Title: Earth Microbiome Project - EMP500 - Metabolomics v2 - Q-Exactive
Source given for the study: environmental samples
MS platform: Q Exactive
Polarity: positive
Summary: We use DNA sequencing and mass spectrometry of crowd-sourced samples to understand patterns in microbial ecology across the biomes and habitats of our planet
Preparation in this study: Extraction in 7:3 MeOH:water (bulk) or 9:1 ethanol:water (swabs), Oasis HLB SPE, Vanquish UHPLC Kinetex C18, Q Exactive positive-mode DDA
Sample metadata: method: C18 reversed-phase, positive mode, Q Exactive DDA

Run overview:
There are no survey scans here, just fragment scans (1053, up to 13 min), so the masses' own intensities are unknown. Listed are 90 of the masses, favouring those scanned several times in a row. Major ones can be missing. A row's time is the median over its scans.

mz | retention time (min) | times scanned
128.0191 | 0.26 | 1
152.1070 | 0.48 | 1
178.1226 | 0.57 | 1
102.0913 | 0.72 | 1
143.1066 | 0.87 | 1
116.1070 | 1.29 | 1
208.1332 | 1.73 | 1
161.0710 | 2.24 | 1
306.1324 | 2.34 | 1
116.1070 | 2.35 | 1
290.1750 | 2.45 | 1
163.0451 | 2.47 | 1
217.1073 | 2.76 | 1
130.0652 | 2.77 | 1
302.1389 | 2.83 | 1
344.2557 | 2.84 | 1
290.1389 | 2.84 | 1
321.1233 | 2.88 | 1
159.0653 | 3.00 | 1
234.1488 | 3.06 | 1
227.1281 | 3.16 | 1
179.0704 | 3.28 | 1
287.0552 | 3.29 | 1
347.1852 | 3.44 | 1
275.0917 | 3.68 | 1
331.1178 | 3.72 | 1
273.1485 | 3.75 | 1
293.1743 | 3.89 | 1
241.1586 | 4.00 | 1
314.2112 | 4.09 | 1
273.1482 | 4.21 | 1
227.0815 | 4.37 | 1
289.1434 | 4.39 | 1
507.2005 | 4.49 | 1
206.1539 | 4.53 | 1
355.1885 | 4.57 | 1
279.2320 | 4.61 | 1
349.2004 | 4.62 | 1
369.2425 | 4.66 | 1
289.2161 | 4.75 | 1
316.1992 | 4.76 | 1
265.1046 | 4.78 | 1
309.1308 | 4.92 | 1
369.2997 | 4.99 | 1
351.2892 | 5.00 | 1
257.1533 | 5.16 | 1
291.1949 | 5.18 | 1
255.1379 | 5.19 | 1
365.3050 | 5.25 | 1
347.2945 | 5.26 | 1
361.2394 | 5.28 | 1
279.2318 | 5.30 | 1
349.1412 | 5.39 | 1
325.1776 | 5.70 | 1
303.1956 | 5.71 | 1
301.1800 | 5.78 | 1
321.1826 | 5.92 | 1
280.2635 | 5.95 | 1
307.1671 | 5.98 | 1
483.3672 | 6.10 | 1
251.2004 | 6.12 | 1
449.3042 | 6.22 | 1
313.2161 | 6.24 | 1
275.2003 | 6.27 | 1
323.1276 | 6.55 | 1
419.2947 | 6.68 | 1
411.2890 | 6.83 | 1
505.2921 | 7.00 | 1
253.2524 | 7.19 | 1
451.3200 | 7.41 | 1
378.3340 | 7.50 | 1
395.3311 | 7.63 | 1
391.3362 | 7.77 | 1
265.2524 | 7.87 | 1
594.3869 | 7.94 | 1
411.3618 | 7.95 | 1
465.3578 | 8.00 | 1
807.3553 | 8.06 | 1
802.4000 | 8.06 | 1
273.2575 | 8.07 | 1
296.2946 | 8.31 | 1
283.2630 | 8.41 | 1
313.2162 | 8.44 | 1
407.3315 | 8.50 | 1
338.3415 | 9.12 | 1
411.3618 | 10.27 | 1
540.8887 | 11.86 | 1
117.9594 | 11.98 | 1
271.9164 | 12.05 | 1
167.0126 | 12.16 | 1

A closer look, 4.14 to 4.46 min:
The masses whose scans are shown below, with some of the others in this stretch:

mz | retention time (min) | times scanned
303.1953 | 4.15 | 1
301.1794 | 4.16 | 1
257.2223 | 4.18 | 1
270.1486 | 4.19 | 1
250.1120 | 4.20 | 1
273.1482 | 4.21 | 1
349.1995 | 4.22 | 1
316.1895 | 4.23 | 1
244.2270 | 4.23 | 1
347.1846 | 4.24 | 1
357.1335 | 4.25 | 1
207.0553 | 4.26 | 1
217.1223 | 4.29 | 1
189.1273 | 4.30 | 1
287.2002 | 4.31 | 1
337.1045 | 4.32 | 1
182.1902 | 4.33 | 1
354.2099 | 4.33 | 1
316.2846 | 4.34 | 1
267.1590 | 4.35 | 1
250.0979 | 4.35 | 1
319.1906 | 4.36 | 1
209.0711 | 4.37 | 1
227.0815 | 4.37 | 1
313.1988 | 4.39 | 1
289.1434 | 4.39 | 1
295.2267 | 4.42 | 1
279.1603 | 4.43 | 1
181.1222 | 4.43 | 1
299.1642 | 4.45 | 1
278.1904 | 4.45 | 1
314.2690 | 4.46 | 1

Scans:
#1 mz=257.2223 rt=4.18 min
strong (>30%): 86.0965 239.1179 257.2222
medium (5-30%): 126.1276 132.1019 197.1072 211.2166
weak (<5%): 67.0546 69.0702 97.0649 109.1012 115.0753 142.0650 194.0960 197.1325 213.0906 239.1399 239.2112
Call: Ion C14H29N2O2+, likely [M+H]+ of C14H28N2O2; structure open. Class: Carboxylic acids and derivatives.
Peak assignments: 86.0965 C5H12N+ | 126.1276 C8H16N+ | 132.1019 C6H14NO2+ | 211.2166 C13H27N2+ | 257.2222 C14H29N2O2+ (precursor)

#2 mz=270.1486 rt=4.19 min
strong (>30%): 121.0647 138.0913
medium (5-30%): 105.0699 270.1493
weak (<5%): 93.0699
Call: C17H19NO2, seen as [M+H]+: FA 9:4 amide of tyramine.
Peak assignments: 93.0699 C7H9+ | 105.0699 C8H9+ | 121.0647 C8H9O+ | 138.0913 C8H12NO+ | 270.1493 C17H20NO2+ (precursor)

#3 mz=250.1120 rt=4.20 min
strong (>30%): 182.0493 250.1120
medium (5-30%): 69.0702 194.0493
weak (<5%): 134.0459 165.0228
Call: Tentatively N-(3-methylbut-2-enyl)-2-methylsulfanyl-7H-purin-6-amine, CSc1nc(NCC=C(C)C)c2[nH]cnc2n1 (C11H15N5S, [M+H]+).
Peak assignments: 69.0702 C5H9+ | 134.0459 C5H4N5+ | 182.0493 C6H8N5S+ | 194.0493 C7H8N5S+ | 250.1120 C11H16N5S+ (precursor)
Ranked candidates for C11H15N5S [M+H]+: N-(3-methylbut-2-enyl)-2-methylsulfanyl-7H-purin-6-amine, CSc1nc(NCC=C(C)C)c2[nH]cnc2n1, p=0.62 | something else, p=0.38

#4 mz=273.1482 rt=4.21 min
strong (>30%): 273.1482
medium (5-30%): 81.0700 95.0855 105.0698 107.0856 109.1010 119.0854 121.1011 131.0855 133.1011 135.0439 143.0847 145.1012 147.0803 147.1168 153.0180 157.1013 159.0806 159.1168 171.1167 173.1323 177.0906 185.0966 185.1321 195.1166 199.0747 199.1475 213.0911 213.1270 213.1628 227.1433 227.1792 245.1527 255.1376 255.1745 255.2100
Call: Ion formula C17H21O3+; adduct and structure open.
Peak assignments: 81.0700 C6H9+ | 95.0855 C7H11+ | 105.0698 C8H9+ | 107.0856 C8H11+ | 109.1010 C8H13+ | 119.0854 C9H11+ | 135.0439 C8H7O2+ | 143.0847 C11H11+ | 147.0803 C10H11O+ | 157.1013 C12H13+ | 159.0806 C11H11O+ | 171.1167 C13H15+ | 173.1323 C13H17+ | 177.0906 C11H13O2+ | 185.0966 C13H13O+ | 185.1321 C14H17+ | 195.1166 C15H15+ | 199.0747 C13H11O2+ | 199.1475 C15H19+ | 213.0911 C14H13O2+ | 213.1270 C15H17O+ | 227.1433 C16H19O+ | 245.1527 C16H21O2+ | 255.1376 C17H19O2+ | 273.1482 C17H21O3+ (precursor)

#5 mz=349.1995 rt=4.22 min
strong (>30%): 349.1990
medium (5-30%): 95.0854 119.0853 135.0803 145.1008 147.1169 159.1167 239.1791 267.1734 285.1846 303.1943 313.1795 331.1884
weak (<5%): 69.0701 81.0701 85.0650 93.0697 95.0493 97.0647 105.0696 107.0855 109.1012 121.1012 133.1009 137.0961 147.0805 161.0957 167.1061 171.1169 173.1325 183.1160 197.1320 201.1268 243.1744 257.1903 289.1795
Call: Ion C20H29O5+, likely [M+H]+ of C20H28O5; structure open.
Peak assignments: 69.0701 C5H9+ | 81.0701 C6H9+ | 85.0650 C5H9O+ | 93.0697 C7H9+ | 95.0493 C6H7O+ | 95.0854 C7H11+ | 97.0647 C6H9O+ | 105.0696 C8H9+ | 107.0855 C8H11+ | 109.1012 C8H13+ | 119.0853 C9H11+ | 135.0803 C9H11O+ | 137.0961 C9H13O+ | 147.0805 C10H11O+ | 161.0957 C11H13O+ | 167.1061 C10H15O2+ | 171.1169 C13H15+ | 173.1325 C13H17+ | 183.1160 C14H15+ | 197.1320 C15H17+ | 201.1268 C14H17O+ | 239.1791 C18H23+ | 243.1744 C17H23O+ | 257.1903 C18H25O+ | 267.1734 C19H23O+ | 285.1846 C19H25O2+ | 289.1795 C18H25O3+ | 313.1795 C20H25O3+ | 349.1990 C20H29O5+ (precursor)

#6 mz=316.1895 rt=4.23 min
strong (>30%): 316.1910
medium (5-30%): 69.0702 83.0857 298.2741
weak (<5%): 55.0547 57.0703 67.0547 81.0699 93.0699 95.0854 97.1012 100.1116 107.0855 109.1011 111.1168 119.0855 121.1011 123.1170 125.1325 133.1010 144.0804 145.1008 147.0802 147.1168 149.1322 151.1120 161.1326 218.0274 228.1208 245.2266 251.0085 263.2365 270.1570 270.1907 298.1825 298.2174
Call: Ion formula C19H26NO3+; adduct and structure open.
Peak assignments: 55.0547 C4H7+ | 57.0703 C4H9+ | 67.0547 C5H7+ | 69.0702 C5H9+ | 81.0699 C6H9+ | 83.0857 C6H11+ | 93.0699 C7H9+ | 95.0854 C7H11+ | 97.1012 C7H13+ | 100.1116 C6H14N+ | 107.0855 C8H11+ | 109.1011 C8H13+ | 111.1168 C8H15+ | 119.0855 C9H11+ | 123.1170 C9H15+ | 125.1325 C9H17+ | 144.0804 C10H10N+ | 147.0802 C10H11O+ | 149.1322 C11H17+ | 151.1120 C10H15O+ | 161.1326 C12H17+ | 316.1910 C19H26NO3+ (precursor)

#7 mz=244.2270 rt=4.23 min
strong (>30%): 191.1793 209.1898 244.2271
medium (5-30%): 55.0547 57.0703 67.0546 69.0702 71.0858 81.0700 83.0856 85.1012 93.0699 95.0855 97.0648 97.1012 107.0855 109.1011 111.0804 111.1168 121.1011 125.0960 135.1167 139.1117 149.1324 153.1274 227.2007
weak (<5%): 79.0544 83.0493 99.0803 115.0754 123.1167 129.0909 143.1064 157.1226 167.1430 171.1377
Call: Ion formula C14H30NO2+; adduct and structure open.
Peak assignments: 55.0547 C4H7+ | 57.0703 C4H9+ | 67.0546 C5H7+ | 69.0702 C5H9+ | 71.0858 C5H11+ | 79.0544 C6H7+ | 81.0700 C6H9+ | 83.0493 C5H7O+ | 83.0856 C6H11+ | 85.1012 C6H13+ | 93.0699 C7H9+ | 95.0855 C7H11+ | 97.0648 C6H9O+ | 97.1012 C7H13+ | 99.0803 C6H11O+ | 107.0855 C8H11+ | 109.1011 C8H13+ | 111.0804 C7H11O+ | 111.1168 C8H15+ | 115.0754 C6H11O2+ | 123.1167 C9H15+ | 125.0960 C8H13O+ | 129.0909 C7H13O2+ | 143.1064 C8H15O2+ | 149.1324 C11H17+ | 157.1226 C9H17O2+ | 167.1430 C11H19O+ | 171.1377 C10H19O2+ | 191.1793 C14H23+ | 209.1898 C14H25O+ | 227.2007 C14H27O2+ | 244.2271 C14H30NO2+ (precursor)

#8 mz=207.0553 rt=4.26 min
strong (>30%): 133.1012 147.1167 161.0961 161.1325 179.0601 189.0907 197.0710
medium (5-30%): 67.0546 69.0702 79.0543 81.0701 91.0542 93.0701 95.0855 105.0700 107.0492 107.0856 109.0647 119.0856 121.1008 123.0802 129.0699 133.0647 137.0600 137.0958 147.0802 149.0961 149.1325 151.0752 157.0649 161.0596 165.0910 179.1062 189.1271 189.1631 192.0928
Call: Ion formula probably C13H7N2O+. This spectrum alone may not be enough to confirm it. Some main peaks are unassigned, so the spectrum may be mixed.

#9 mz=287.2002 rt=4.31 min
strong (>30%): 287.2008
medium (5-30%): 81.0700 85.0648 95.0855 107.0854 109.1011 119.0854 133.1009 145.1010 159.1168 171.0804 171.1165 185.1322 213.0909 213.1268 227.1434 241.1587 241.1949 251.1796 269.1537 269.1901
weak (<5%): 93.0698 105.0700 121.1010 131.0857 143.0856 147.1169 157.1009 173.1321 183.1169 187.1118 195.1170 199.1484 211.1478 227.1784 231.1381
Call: Ion formula C19H27O2+; adduct and structure open.
Peak assignments: 81.0700 C6H9+ | 85.0648 C5H9O+ | 93.0698 C7H9+ | 95.0855 C7H11+ | 105.0700 C8H9+ | 107.0854 C8H11+ | 109.1011 C8H13+ | 119.0854 C9H11+ | 143.0856 C11H11+ | 157.1009 C12H13+ | 171.0804 C12H11O+ | 171.1165 C13H15+ | 173.1321 C13H17+ | 183.1169 C14H15+ | 185.1322 C14H17+ | 187.1118 C13H15O+ | 199.1484 C15H19+ | 211.1478 C16H19+ | 213.1268 C15H17O+ | 227.1434 C16H19O+ | 231.1381 C15H19O2+ | 241.1587 C17H21O+ | 241.1949 C18H25+ | 251.1796 C19H23+ | 269.1901 C19H25O+ | 287.2008 C19H27O2+ (precursor)

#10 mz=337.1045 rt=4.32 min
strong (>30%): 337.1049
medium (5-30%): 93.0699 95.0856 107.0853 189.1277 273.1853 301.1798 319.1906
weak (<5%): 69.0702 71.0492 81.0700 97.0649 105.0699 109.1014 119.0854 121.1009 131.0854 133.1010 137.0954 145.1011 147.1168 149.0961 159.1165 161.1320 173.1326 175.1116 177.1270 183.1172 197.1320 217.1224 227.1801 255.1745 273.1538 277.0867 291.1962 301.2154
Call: Ion formula probably C18H18NaO5+. This spectrum alone may not be enough to confirm it.
Peak assignments: 69.0702 C5H9+ | 71.0492 C4H7O+ | 81.0700 C6H9+ | 93.0699 C7H9+ | 95.0856 C7H11+ | 97.0649 C6H9O+ | 105.0699 C8H9+ | 107.0853 C8H11+ | 109.1014 C8H13+ | 119.0854 C9H11+ | 137.0954 C9H13O+ | 149.0961 C10H13O+ | 175.1116 C12H15O+ | 183.1172 C14H15+ | 197.1320 C15H17+ | 217.1224 C14H17O2+ | 277.0867 C18H13O3+ | 337.1049 C18H18NaO5+ (precursor)

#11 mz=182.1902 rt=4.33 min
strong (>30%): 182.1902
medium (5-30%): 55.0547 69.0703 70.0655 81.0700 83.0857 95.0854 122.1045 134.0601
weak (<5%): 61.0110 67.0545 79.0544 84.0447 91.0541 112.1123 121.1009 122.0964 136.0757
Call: Ion formula probably C12H24N+.
Peak assignments: 55.0547 C4H7+ | 67.0545 C5H7+ | 69.0703 C5H9+ | 70.0655 C4H8N+ | 79.0544 C6H7+ | 81.0700 C6H9+ | 83.0857 C6H11+ | 95.0854 C7H11+ | 112.1123 C7H14N+ | 182.1902 C12H24N+ (precursor)

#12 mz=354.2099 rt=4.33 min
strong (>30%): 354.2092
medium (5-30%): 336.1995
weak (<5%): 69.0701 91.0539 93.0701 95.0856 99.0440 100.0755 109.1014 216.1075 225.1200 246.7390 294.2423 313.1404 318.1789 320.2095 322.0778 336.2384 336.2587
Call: Mass differences fit H2O to 336.1995. Ranked ion formulas (unconfirmed): C19H32NO3S+ 0.88. The first would be C19H31NO3S as [M+H]+. If C19H32NO3S+: fragments: 336.1995 C19H30NO2S+, 294.2423 C18H32NO2+, 100.0755 C5H10NO+, 99.0440 C5H7O2+, 95.0856 C7H11+, 91.0539 C7H7+, 69.0701 C5H9+.

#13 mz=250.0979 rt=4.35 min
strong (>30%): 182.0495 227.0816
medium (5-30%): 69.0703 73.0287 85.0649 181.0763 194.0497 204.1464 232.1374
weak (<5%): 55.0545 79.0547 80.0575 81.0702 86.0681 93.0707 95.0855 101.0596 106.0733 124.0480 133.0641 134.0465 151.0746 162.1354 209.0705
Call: Low-mass fragments fit 85.0649 C5H9O+, 69.0703 C5H9+.

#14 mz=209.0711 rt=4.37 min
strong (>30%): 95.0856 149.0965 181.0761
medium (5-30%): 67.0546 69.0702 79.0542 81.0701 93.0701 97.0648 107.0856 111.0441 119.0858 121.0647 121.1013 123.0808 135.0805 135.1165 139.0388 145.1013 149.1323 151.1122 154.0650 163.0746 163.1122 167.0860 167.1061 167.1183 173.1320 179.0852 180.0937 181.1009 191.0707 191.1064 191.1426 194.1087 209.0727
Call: Ion formula probably C13H9N2O+.

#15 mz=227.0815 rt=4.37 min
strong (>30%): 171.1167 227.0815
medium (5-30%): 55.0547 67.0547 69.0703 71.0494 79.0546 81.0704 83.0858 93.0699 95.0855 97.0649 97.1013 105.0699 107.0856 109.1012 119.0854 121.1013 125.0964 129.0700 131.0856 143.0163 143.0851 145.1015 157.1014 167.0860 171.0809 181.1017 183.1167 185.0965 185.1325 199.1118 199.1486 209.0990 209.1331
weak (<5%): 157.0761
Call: Ion formula probably C13H11N2O2+. This spectrum alone may not be enough to confirm it.

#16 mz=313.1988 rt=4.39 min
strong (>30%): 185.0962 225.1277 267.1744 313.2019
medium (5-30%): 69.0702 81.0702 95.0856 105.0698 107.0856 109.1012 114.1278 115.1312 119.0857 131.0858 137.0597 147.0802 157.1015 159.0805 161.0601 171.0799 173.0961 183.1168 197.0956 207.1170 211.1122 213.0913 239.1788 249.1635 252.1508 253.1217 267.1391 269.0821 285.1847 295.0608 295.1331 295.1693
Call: Low-mass fragments fit 157.1015 C12H13+, 119.0857 C9H11+, 114.1278 C7H16N+, 109.1012 C8H13+, 107.0856 C8H11+, 105.0698 C8H9+, 95.0856 C7H11+, 81.0702 C6H9+, 69.0702 C5H9+.

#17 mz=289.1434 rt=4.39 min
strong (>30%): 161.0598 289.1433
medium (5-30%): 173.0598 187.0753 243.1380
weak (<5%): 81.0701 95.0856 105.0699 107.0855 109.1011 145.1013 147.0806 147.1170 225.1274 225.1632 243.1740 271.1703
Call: Ion C17H21O4+, likely [M+H]+ of C17H20O4; structure open.
Peak assignments: 161.0598 C10H9O2+ | 173.0598 C11H9O2+ | 187.0753 C12H11O2+ | 243.1380 C16H19O2+ | 289.1433 C17H21O4+ (precursor)
Ranked candidates for C17H20O4 [M+H]+: CC1(C(=O)O)CCCC2(C)c3ccc(O)cc3C(=O)CC12, p=0.44 | something else, p=0.56

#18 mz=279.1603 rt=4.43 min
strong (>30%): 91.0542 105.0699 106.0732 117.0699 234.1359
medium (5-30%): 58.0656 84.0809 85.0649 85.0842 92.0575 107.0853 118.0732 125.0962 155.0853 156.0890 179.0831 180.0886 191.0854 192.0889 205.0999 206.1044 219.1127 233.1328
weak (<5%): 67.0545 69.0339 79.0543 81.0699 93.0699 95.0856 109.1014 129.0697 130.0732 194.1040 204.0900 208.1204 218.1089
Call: Low-mass fragments fit 125.0962 C8H13O+, 117.0699 C9H9+, 107.0853 C8H11+, 105.0699 C8H9+, 91.0542 C7H7+, 85.0649 C5H9O+, 84.0809 C5H10N+. Commonly read as 91.0542 (benzyl or tropylium), 84.0809 (lysine or pipecolate immonium), though other structures fit.

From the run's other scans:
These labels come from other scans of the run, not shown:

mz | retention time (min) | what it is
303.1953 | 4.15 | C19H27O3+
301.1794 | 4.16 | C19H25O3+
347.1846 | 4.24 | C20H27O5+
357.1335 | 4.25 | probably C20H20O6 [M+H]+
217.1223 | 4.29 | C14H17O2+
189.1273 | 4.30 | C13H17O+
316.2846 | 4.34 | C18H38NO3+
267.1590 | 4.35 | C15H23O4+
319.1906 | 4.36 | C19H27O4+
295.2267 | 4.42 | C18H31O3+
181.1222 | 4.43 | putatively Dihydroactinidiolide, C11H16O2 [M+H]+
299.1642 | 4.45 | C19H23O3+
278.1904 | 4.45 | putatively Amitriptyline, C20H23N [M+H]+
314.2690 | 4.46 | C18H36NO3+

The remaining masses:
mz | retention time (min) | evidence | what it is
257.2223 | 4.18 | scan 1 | probably C14H28N2O2 [M+H]+
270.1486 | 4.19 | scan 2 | putatively FA 9:4 amide of tyramine, C17H19NO2 [M+H]+
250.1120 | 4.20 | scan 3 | tentatively N-(3-methylbut-2-enyl)-2-methylsulfanyl-7H-purin-6-amine, C11H15N5S [M+H]+
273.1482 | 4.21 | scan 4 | C17H21O3+
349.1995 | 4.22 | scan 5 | probably C20H28O5 [M+H]+
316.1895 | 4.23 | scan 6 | C19H26NO3+
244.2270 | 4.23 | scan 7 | C14H30NO2+
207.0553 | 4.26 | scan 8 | tentatively C13H7N2O+ (the spectrum may be mixed)
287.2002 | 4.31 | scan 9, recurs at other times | C19H27O2+ (perhaps background, or a peak's tail)
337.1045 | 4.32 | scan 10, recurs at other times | tentatively C18H18NaO5+ (perhaps background, or a peak's tail)
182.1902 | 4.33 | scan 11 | tentatively C12H24N+
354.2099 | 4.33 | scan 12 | unlabelled
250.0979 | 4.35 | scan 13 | unlabelled
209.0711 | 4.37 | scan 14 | tentatively C13H9N2O+
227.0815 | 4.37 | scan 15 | tentatively C13H11N2O2+
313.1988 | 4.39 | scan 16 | unlabelled
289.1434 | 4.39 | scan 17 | probably C17H20O4 [M+H]+
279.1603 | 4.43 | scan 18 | unlabelled